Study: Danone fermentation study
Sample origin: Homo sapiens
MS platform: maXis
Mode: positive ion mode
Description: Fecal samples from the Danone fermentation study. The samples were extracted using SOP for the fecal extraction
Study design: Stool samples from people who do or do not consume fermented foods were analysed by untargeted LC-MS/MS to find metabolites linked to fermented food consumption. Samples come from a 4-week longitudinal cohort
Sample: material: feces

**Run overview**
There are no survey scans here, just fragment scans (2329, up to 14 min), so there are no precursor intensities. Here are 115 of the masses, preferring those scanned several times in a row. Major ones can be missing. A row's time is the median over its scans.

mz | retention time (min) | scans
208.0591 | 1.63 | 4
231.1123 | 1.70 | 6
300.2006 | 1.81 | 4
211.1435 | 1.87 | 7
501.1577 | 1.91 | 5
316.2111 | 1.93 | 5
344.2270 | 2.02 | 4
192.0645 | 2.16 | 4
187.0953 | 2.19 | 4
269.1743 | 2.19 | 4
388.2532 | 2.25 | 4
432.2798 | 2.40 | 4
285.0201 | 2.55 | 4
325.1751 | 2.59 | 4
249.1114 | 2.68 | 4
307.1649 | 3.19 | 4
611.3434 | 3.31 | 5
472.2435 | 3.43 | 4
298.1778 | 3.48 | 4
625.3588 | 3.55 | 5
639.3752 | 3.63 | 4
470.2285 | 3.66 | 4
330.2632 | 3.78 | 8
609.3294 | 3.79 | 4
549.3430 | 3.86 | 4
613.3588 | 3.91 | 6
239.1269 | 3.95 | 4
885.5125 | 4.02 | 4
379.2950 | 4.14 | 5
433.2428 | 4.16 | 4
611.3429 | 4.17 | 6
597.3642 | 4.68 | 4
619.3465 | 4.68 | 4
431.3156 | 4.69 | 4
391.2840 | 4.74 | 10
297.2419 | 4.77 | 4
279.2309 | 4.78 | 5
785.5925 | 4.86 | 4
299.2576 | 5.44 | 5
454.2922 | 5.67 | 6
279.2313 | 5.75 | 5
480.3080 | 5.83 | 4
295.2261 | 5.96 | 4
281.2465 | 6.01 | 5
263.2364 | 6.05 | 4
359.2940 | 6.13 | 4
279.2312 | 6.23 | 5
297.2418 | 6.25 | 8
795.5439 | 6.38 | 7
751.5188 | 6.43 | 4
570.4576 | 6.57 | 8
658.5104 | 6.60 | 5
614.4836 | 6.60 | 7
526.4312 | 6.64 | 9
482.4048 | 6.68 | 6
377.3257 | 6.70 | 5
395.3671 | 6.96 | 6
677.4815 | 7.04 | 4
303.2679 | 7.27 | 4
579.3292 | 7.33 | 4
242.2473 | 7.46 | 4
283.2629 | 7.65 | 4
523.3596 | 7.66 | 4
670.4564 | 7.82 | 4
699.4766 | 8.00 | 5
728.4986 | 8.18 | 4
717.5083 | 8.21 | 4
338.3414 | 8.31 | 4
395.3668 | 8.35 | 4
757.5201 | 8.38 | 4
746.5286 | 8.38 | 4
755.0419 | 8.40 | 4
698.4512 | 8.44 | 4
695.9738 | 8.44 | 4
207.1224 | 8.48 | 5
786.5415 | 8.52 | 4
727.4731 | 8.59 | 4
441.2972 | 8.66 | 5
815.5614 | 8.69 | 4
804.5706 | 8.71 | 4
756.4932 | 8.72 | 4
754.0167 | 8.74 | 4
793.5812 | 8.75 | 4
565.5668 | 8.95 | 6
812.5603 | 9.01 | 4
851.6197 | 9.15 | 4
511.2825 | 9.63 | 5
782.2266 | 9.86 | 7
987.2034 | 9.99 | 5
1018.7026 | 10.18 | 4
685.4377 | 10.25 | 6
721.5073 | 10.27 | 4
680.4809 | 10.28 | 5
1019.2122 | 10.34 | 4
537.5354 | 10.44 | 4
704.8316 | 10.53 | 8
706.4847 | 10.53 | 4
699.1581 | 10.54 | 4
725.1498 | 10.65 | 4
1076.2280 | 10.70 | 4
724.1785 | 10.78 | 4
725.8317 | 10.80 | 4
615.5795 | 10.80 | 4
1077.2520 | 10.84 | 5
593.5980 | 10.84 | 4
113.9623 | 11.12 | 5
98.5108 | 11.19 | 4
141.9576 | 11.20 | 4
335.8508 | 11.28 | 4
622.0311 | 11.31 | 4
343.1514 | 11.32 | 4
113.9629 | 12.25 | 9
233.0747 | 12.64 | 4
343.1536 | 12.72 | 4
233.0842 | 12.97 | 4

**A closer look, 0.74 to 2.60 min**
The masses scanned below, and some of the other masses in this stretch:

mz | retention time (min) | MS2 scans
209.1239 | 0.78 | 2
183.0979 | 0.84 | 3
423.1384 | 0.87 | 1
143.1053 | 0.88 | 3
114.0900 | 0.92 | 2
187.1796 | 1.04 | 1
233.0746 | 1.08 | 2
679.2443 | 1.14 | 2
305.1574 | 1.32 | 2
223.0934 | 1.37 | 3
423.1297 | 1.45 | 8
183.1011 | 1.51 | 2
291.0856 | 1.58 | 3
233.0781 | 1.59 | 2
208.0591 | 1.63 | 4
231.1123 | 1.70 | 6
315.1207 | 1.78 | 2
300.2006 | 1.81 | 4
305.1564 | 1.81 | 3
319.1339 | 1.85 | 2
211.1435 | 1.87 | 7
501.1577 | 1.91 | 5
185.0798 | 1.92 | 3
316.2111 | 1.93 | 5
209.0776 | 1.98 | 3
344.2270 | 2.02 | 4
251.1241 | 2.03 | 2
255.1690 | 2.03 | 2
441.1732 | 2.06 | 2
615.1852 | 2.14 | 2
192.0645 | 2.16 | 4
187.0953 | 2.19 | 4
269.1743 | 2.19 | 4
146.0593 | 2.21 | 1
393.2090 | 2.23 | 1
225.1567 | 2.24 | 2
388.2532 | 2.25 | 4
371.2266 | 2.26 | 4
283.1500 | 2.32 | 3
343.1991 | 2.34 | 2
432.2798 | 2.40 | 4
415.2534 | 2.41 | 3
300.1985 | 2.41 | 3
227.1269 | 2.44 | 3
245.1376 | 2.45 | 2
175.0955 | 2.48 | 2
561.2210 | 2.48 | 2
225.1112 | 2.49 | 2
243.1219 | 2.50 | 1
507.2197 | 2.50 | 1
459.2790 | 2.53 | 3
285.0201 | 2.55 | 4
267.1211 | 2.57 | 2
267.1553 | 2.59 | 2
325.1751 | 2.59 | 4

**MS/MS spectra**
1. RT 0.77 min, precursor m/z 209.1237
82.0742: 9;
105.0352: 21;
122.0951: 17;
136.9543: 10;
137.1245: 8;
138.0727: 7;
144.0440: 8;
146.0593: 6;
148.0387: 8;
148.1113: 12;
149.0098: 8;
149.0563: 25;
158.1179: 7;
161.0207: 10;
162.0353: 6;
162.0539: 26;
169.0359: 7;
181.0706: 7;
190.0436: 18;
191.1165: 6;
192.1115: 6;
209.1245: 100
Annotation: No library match. No formula scored well. Fragments with one fitting formula: 148.1113 C10H14N+.

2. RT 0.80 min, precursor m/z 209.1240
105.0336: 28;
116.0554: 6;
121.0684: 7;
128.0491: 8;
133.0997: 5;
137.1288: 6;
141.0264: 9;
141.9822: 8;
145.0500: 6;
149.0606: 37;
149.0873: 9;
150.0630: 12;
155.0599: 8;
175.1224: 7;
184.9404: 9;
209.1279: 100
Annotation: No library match. No formula scored well.

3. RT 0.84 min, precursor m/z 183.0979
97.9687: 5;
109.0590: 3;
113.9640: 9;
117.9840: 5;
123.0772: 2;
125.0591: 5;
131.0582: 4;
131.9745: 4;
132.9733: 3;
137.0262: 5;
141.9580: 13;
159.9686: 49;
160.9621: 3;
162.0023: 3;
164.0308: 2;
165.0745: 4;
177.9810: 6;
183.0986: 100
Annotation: Likely inorganic or metal-containing ion. (p = 0.80)

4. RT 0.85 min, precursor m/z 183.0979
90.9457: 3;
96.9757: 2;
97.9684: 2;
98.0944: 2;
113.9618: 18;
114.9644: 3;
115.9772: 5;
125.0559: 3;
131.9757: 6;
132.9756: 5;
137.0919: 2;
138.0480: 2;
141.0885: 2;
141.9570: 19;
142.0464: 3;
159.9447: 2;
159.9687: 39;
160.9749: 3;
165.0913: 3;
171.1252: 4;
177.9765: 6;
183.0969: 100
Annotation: Likely inorganic or metal-containing ion. (p = 0.80)

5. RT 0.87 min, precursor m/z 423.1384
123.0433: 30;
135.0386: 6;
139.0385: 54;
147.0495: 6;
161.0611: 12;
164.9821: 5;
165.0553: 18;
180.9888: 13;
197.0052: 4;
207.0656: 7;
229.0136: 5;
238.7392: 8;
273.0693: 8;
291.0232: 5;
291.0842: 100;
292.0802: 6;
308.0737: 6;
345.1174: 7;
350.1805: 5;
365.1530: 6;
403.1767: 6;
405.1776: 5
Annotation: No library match. No formula scored well. Fragments with one fitting formula: 139.0385 C7H7O3+, 123.0433 C7H7O2+.

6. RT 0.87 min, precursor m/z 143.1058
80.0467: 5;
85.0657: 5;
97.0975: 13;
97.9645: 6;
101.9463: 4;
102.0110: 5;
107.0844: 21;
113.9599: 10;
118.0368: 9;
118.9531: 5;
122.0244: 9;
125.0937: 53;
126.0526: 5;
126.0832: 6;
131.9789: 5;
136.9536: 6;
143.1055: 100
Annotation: The ion is C8H15O2+. This scan alone may not settle the call.

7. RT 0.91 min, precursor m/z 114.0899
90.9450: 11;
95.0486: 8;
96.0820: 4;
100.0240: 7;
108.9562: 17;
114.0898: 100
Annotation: Best ion formula, uncertain: C6H12NO+.

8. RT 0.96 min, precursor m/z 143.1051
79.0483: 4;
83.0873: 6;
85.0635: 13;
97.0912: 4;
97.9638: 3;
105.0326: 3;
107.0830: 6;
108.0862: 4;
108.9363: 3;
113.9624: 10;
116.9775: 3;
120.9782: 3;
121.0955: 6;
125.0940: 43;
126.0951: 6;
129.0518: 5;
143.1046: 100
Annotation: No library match. No formula scored well. Neutral losses: H2O to 125.0940, 2 H2O to 107.0830.

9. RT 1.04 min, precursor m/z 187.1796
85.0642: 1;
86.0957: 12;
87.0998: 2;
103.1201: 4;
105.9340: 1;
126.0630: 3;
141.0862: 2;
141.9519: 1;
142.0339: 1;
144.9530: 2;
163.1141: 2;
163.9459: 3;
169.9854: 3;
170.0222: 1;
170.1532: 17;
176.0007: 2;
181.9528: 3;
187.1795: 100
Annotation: C10H23N2O+; most likely C10H22N2O as [M+H]+. No structure assigned. (p = 0.95).
Assigned peaks: 187.1795 C10H23N2O+ (precursor); 170.1532 C10H20NO+ (NH3 lost); 86.0957 C5H12N+; 85.0642 C5H9O+
Chance of each structure for C10H22N2O [M+H]+: 9% C5:0 Cadaverine, CCCCC(=O)NCCCCCN (in silico); 4% N-(3-aminopropyl)heptanamide, CCCCCCC(=O)NCCCN (in silico); 87% none of these

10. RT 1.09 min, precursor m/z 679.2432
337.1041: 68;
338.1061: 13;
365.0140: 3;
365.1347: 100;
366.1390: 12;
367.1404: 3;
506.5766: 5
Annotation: C35H35N8O5S+; most likely C35H34N8O5S as [M+H]+. No structure assigned. This scan alone may not settle the call. (p = 0.70).
Chance of each structure for C35H34N8O5S [M+H]+: 19% [C-]#[N+]C(=Cc1cc2c(s1)-c1ccc(N(C)CCOC(=O)NCc3ccc(COc4nc(N)nc5nc[nH]c45)cc3)cc1C2(C)C)C(=O)OC; 11% COC(=O)C(C#N)=Cc1cc2c(s1)-c1ccc(N(C)CCOC(=O)NCc3ccc(COc4nc(N)nc5nc[nH]c45)cc3)cc1C2(C)C; 70% none of these

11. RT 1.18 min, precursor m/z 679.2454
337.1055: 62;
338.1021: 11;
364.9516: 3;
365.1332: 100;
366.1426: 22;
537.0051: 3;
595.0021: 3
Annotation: Best ion formula, uncertain: C35H35N8O5S+. This scan alone may not settle the call. (p = 0.68).
Chance of each structure for C35H34N8O5S [M+H]+: 10% [C-]#[N+]C(=Cc1cc2c(s1)-c1ccc(N(C)CCOC(=O)NCc3ccc(COc4nc(N)nc5nc[nH]c45)cc3)cc1C2(C)C)C(=O)OC; 4% COC(=O)C(C#N)=Cc1cc2c(s1)-c1ccc(N(C)CCOC(=O)NCc3ccc(COc4nc(N)nc5nc[nH]c45)cc3)cc1C2(C)C; 86% none of these

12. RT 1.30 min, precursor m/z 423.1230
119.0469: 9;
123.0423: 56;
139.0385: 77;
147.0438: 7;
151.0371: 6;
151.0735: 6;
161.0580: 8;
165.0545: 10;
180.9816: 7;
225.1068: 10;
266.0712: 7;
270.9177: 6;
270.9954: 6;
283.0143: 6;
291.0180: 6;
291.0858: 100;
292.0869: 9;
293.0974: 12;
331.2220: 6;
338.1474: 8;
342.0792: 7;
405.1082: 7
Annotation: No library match. No formula scored well. Fragments with one fitting formula: 139.0385 C7H7O3+.

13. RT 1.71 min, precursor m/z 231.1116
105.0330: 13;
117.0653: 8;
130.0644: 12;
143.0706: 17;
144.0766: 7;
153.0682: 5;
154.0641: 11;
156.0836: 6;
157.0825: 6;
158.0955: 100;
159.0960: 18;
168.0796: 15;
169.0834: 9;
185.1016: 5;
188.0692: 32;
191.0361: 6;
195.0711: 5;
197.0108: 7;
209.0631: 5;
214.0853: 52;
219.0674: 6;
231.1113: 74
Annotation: Level 3: C13H14N2O2 | [M+H]+ | Tetrahydroharman-3-carboxylic acid or isomer | CC1NC(C(=O)O)Cc2c1[nH]c1ccccc21. (Alkaloids and derivatives > Harmala alkaloids).
Assigned peaks: 231.1113 C13H15N2O2+ (precursor); 214.0853 C13H12NO2+ (NH3 lost); 188.0692 C11H10NO2+ (C2H5N lost); 168.0796 C12H10N+ (CH5NO2 lost); 158.0955 C11H12N+ (C2H3NO2 lost); 154.0641 C11H8N+ (C2H7NO2 lost); 130.0644 C9H8N+

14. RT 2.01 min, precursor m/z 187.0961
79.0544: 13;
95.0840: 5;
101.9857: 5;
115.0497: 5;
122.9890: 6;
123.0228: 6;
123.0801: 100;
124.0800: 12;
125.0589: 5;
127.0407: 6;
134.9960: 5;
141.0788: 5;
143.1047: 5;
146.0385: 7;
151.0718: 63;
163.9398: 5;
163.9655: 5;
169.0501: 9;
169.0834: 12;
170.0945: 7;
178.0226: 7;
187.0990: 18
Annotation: C9H15O4+; most likely C9H14O4 as [M+H]+. No structure assigned. (p = 0.93).
Assigned peaks: 143.1047 C8H15O2+ (CO2 lost); 125.0589 C7H9O2+ (C2H6O2 lost); 123.0801 C8H11O+ (CH2O2 + H2O lost); 95.0840 C7H11+ (C2H4O4 lost); 79.0544 C6H7+
Chance of each structure for C9H14O4 [M+H]+: 5% 2-(3-methylbutyl)but-2-enedioic acid, CC(C)CCC(=CC(=O)O)C(=O)O; 4% 2-(1-hydroxyethyl)-4-(2-hydroxypropyl)-2H-furan-5-one, CC(O)CC1=CC(C(C)O)OC1=O; 3% 2,4-dimethylhept-3-enedioic acid, CC(=CC(C)C(=O)O)CCC(=O)O; 88% none of these

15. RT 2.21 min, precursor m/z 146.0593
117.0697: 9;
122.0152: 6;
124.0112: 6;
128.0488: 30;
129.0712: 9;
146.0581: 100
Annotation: The ion is C9H8NO+. May be an in-source fragment. (p = 0.92).
Assigned peaks: 146.0581 C9H8NO+ (precursor); 128.0488 C9H6N+ (H2O lost)

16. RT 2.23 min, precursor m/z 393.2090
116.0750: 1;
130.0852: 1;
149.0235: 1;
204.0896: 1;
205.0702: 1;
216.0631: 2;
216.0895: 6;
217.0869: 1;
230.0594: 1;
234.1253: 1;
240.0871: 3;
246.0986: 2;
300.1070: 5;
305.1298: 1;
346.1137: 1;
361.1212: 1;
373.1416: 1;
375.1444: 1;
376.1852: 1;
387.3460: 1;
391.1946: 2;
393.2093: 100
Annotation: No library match. No formula scored well. Fragments with one fitting formula: 130.0852 C6H12NO2+.

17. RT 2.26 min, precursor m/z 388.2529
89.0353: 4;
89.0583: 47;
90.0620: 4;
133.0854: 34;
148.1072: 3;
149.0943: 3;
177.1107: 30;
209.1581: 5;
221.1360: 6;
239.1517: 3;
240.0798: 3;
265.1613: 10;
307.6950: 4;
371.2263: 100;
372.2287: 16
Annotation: [M+NH4]+ of C16H34O9, probably Octaethylene glycol, OCCOCCOCCOCCOCCOCCOCCOCCO. (p = 0.87). Class: Organooxygen compounds.
Assigned peaks: 371.2263 C16H35O9+ (NH3 lost); 177.1107 C8H17O4+ (*CCOCCOCCOCCO); 133.0854 C6H13O3+ (*CCOCCOCCO); 89.0583 C4H9O2+ (*CCOCCO)
Chance of each structure for C16H34O9 [M+NH4]+: 87% Octaethylene glycol, OCCOCCOCCOCCOCCOCCOCCOCCO; 13% none of these

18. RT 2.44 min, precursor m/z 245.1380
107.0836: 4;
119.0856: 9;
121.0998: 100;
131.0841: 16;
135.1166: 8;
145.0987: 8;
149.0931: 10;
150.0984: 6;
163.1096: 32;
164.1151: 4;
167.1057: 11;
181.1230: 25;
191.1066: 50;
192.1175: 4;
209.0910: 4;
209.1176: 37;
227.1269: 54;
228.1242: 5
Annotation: The ion is C12H21O5+. Another ion of the same compound would help confirm this. (p = 0.98).
Assigned peaks: 227.1269 C12H19O4+ (H2O lost); 167.1057 C10H15O2+ (C2H6O3 lost); 163.1096 C11H15O+; 135.1166 C10H15+; 131.0841 C10H11+; 121.0998 C9H13+; 119.0856 C9H11+

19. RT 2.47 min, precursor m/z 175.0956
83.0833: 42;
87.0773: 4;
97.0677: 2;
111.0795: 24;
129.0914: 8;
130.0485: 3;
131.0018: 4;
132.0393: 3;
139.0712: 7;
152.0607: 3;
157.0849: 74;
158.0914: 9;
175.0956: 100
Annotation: Suberic acid, C8H14O4, [M+H]+, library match (level 2). SMILES C(CCCCCC(=O)O)C(=O)O Lipid shorthand: FA 8:1;O2. (Lipids and lipid-like molecules / Fatty Acyls).
Assigned peaks: 175.0956 C8H15O4+ (precursor); 157.0849 C8H13O3+ (H2O lost); 111.0795 C7H11O+ (CH2O2 + H2O lost)

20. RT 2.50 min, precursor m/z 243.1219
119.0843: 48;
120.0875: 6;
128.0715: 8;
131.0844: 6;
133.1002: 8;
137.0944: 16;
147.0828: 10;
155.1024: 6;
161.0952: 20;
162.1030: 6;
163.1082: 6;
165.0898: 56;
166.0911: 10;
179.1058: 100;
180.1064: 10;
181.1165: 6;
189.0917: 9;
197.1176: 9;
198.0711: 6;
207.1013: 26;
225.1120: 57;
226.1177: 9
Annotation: C12H19O5+; most likely C12H18O5 as [M+H]+. No structure assigned. (p = 0.96).
Assigned peaks: 179.1058 C11H15O2+ (CH2O2 + H2O lost); 165.0898 C10H13O2+ (C2H6O3 lost); 161.0952 C11H13O+; 137.0944 C9H13O+; 133.1002 C10H13+; 131.0844 C10H11+; 119.0843 C9H11+
Chance of each structure for C12H18O5 [M+H]+: 10% O=C(O)CCC12CCCCC1(O)OC(=O)CC2; 9% O=C(O)CCC1(CCC(=O)O)CCCCC1=O; 7% O=C(O)CCCCC1C(=O)CCC1CC(=O)O (in silico); 5% CC1CCC(CC(=O)O)C(CCC(=O)O)C1=O; 4% 3-[3-(2-carboxyethyl)-2-oxocyclohexyl]propanoic acid, O=C(O)CCC1CCCC(CCC(=O)O)C1=O; 65% none of these

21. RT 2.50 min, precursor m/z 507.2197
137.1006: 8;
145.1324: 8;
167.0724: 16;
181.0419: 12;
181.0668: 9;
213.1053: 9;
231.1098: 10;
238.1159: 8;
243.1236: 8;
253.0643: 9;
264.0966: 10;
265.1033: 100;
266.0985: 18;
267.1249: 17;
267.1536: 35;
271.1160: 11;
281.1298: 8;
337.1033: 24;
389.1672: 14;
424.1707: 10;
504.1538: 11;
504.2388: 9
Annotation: Comes out with scan 20, and the two masses fit one molecule, C12H18O5, as [M+H]+ there and [2M+Na]+ here. That would make the ion C24H36NaO10+.
Assigned peaks: 271.1160 C13H19O6+; 267.1536 C13H24NaO4+; 265.1033 C12H18NaO5+

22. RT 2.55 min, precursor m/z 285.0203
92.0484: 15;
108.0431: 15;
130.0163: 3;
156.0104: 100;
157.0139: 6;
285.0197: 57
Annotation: Best structure, with high confidence: Sulfachloropyridazine, Nc1ccc(S(=O)(=O)Nc2ccc(Cl)nn2)cc1 (C10H9ClN4O2S, [M+H]+). (p = 0.91). Class: Benzene and substituted derivatives.
Assigned peaks: 285.0197 C10H10ClN4O2S+ (precursor); 156.0104 C6H6NO2S+ (*S(=O)(=O)c1ccc(N)cc1); 108.0431 C6H6NO+; 92.0484 C6H6N+ (*c1ccc(N)cc1)
Chance of each structure for C10H9ClN4O2S [M+H]+: 91% Sulfachloropyridazine, Nc1ccc(S(=O)(=O)Nc2ccc(Cl)nn2)cc1; 4% Sulfaclozine, Nc1ccc(S(=O)(=O)Nc2cncc(Cl)n2)cc1; 5% none of these

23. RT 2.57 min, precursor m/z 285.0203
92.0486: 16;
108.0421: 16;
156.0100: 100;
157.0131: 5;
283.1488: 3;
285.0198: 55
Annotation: [M+H]+ of Sulfachloropyridazine (C10H9ClN4O2S); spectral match. c1cc(N)ccc1S(=O)(=O)Nc1ccc(Cl)nn1 Ambiguous: Sulfaclozine (Nc1ccc(S(=O)(=O)Nc2cncc(Cl)n2)cc1) fits too. (Benzene and substituted derivatives).
Assigned peaks: 285.0198 C10H10ClN4O2S+ (precursor); 156.0100 C6H6NO2S+; 108.0421 C4H4N4+•; 92.0486 C6H6N+

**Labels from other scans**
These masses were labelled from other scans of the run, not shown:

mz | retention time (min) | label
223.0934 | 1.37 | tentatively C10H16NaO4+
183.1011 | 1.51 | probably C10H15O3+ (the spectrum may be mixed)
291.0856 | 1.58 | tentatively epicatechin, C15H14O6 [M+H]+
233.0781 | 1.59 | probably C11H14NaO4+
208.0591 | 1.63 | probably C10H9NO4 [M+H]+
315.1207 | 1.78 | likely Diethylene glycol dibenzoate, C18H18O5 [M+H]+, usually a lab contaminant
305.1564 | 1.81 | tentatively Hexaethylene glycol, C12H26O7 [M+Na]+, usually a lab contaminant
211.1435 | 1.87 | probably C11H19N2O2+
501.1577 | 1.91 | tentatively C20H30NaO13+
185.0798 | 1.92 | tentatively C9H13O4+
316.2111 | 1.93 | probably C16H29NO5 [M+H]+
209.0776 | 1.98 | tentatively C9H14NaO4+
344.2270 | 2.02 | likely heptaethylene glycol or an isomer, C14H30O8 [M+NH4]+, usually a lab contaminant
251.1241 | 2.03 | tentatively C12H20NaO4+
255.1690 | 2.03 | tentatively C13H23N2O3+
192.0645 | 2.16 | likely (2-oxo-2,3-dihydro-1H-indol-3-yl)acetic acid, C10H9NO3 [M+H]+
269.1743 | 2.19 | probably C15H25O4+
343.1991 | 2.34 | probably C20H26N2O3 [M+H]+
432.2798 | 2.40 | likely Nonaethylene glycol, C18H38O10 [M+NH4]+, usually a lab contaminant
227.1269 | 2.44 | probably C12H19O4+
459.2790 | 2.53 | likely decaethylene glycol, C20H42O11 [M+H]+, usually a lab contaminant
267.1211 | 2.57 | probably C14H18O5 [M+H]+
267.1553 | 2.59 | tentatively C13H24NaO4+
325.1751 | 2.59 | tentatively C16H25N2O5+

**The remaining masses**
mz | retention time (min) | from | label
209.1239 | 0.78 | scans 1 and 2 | not assigned
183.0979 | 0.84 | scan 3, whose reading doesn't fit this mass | not assigned
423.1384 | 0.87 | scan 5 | not assigned
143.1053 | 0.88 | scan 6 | probably C8H15O2+
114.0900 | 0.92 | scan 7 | tentatively C6H12NO+
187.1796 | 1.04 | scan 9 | probably C10H22N2O [M+H]+
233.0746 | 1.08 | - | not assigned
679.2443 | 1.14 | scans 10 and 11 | probably C35H34N8O5S [M+H]+
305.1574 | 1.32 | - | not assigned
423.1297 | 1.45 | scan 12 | not assigned
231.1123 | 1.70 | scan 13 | tentatively Tetrahydroharman-3-carboxylic acid or an isomer, C13H14N2O2 [M+H]+
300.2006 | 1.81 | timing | probably [M+NH4]+ of the molecule that gives 305.1564 (tentatively Hexaethylene glycol), usually a lab contaminant
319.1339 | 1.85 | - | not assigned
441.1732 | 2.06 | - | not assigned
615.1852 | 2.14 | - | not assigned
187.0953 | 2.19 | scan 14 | probably C9H14O4 [M+H]+
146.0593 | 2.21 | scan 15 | C9H8NO+
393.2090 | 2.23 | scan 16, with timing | probably [M+Na]+ of the molecule that gives 388.2532 (likely Octaethylene glycol), usually a lab contaminant
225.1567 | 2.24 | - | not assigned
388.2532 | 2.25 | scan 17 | likely Octaethylene glycol, C16H34O9 [M+NH4]+, usually a lab contaminant
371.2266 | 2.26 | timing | probably [M+H]+ of the molecule that gives 388.2532 (likely Octaethylene glycol), usually a lab contaminant
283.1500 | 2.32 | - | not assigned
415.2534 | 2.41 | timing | probably [M+H]+ of the molecule that gives 432.2798 (likely Nonaethylene glycol), usually a lab contaminant
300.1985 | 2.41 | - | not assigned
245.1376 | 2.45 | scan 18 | probably C12H21O5+
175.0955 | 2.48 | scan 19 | putatively Suberic acid, C8H14O4 [M+H]+
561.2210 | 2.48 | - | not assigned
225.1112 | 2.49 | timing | probably [M+H-H2O]+ of the molecule that gives 243.1219 (C12H18O5)
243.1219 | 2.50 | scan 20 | probably C12H18O5 [M+H]+
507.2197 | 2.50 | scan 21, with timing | probably [2M+Na]+ of the molecule that gives 243.1219 (C12H18O5)
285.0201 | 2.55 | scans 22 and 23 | Sulfachloropyridazine, C10H9ClN4O2S [M+H]+, often an added standard

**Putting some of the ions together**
- At 1.81 min, 2 masses probably come from one molecule, tentatively Hexaethylene glycol (C12H26O7), usually a lab contaminant: 305.1564 [M+Na]+ and 300.2006 [M+NH4]+.
- At 2.25 min, 3 masses probably come from one molecule, likely Octaethylene glycol (C16H34O9), usually a lab contaminant: 388.2532 [M+NH4]+, 371.2266 [M+H]+ and 393.2090 [M+Na]+.
- At 2.40 min, 2 masses probably come from one molecule, likely Nonaethylene glycol (C18H38O10), usually a lab contaminant: 432.2798 [M+NH4]+ and 415.2534 [M+H]+.
- At 2.50 min, 3 masses probably come from one molecule, C12H18O5: 243.1219 [M+H]+, 225.1112 [M+H-H2O]+ and 507.2197 [2M+Na]+.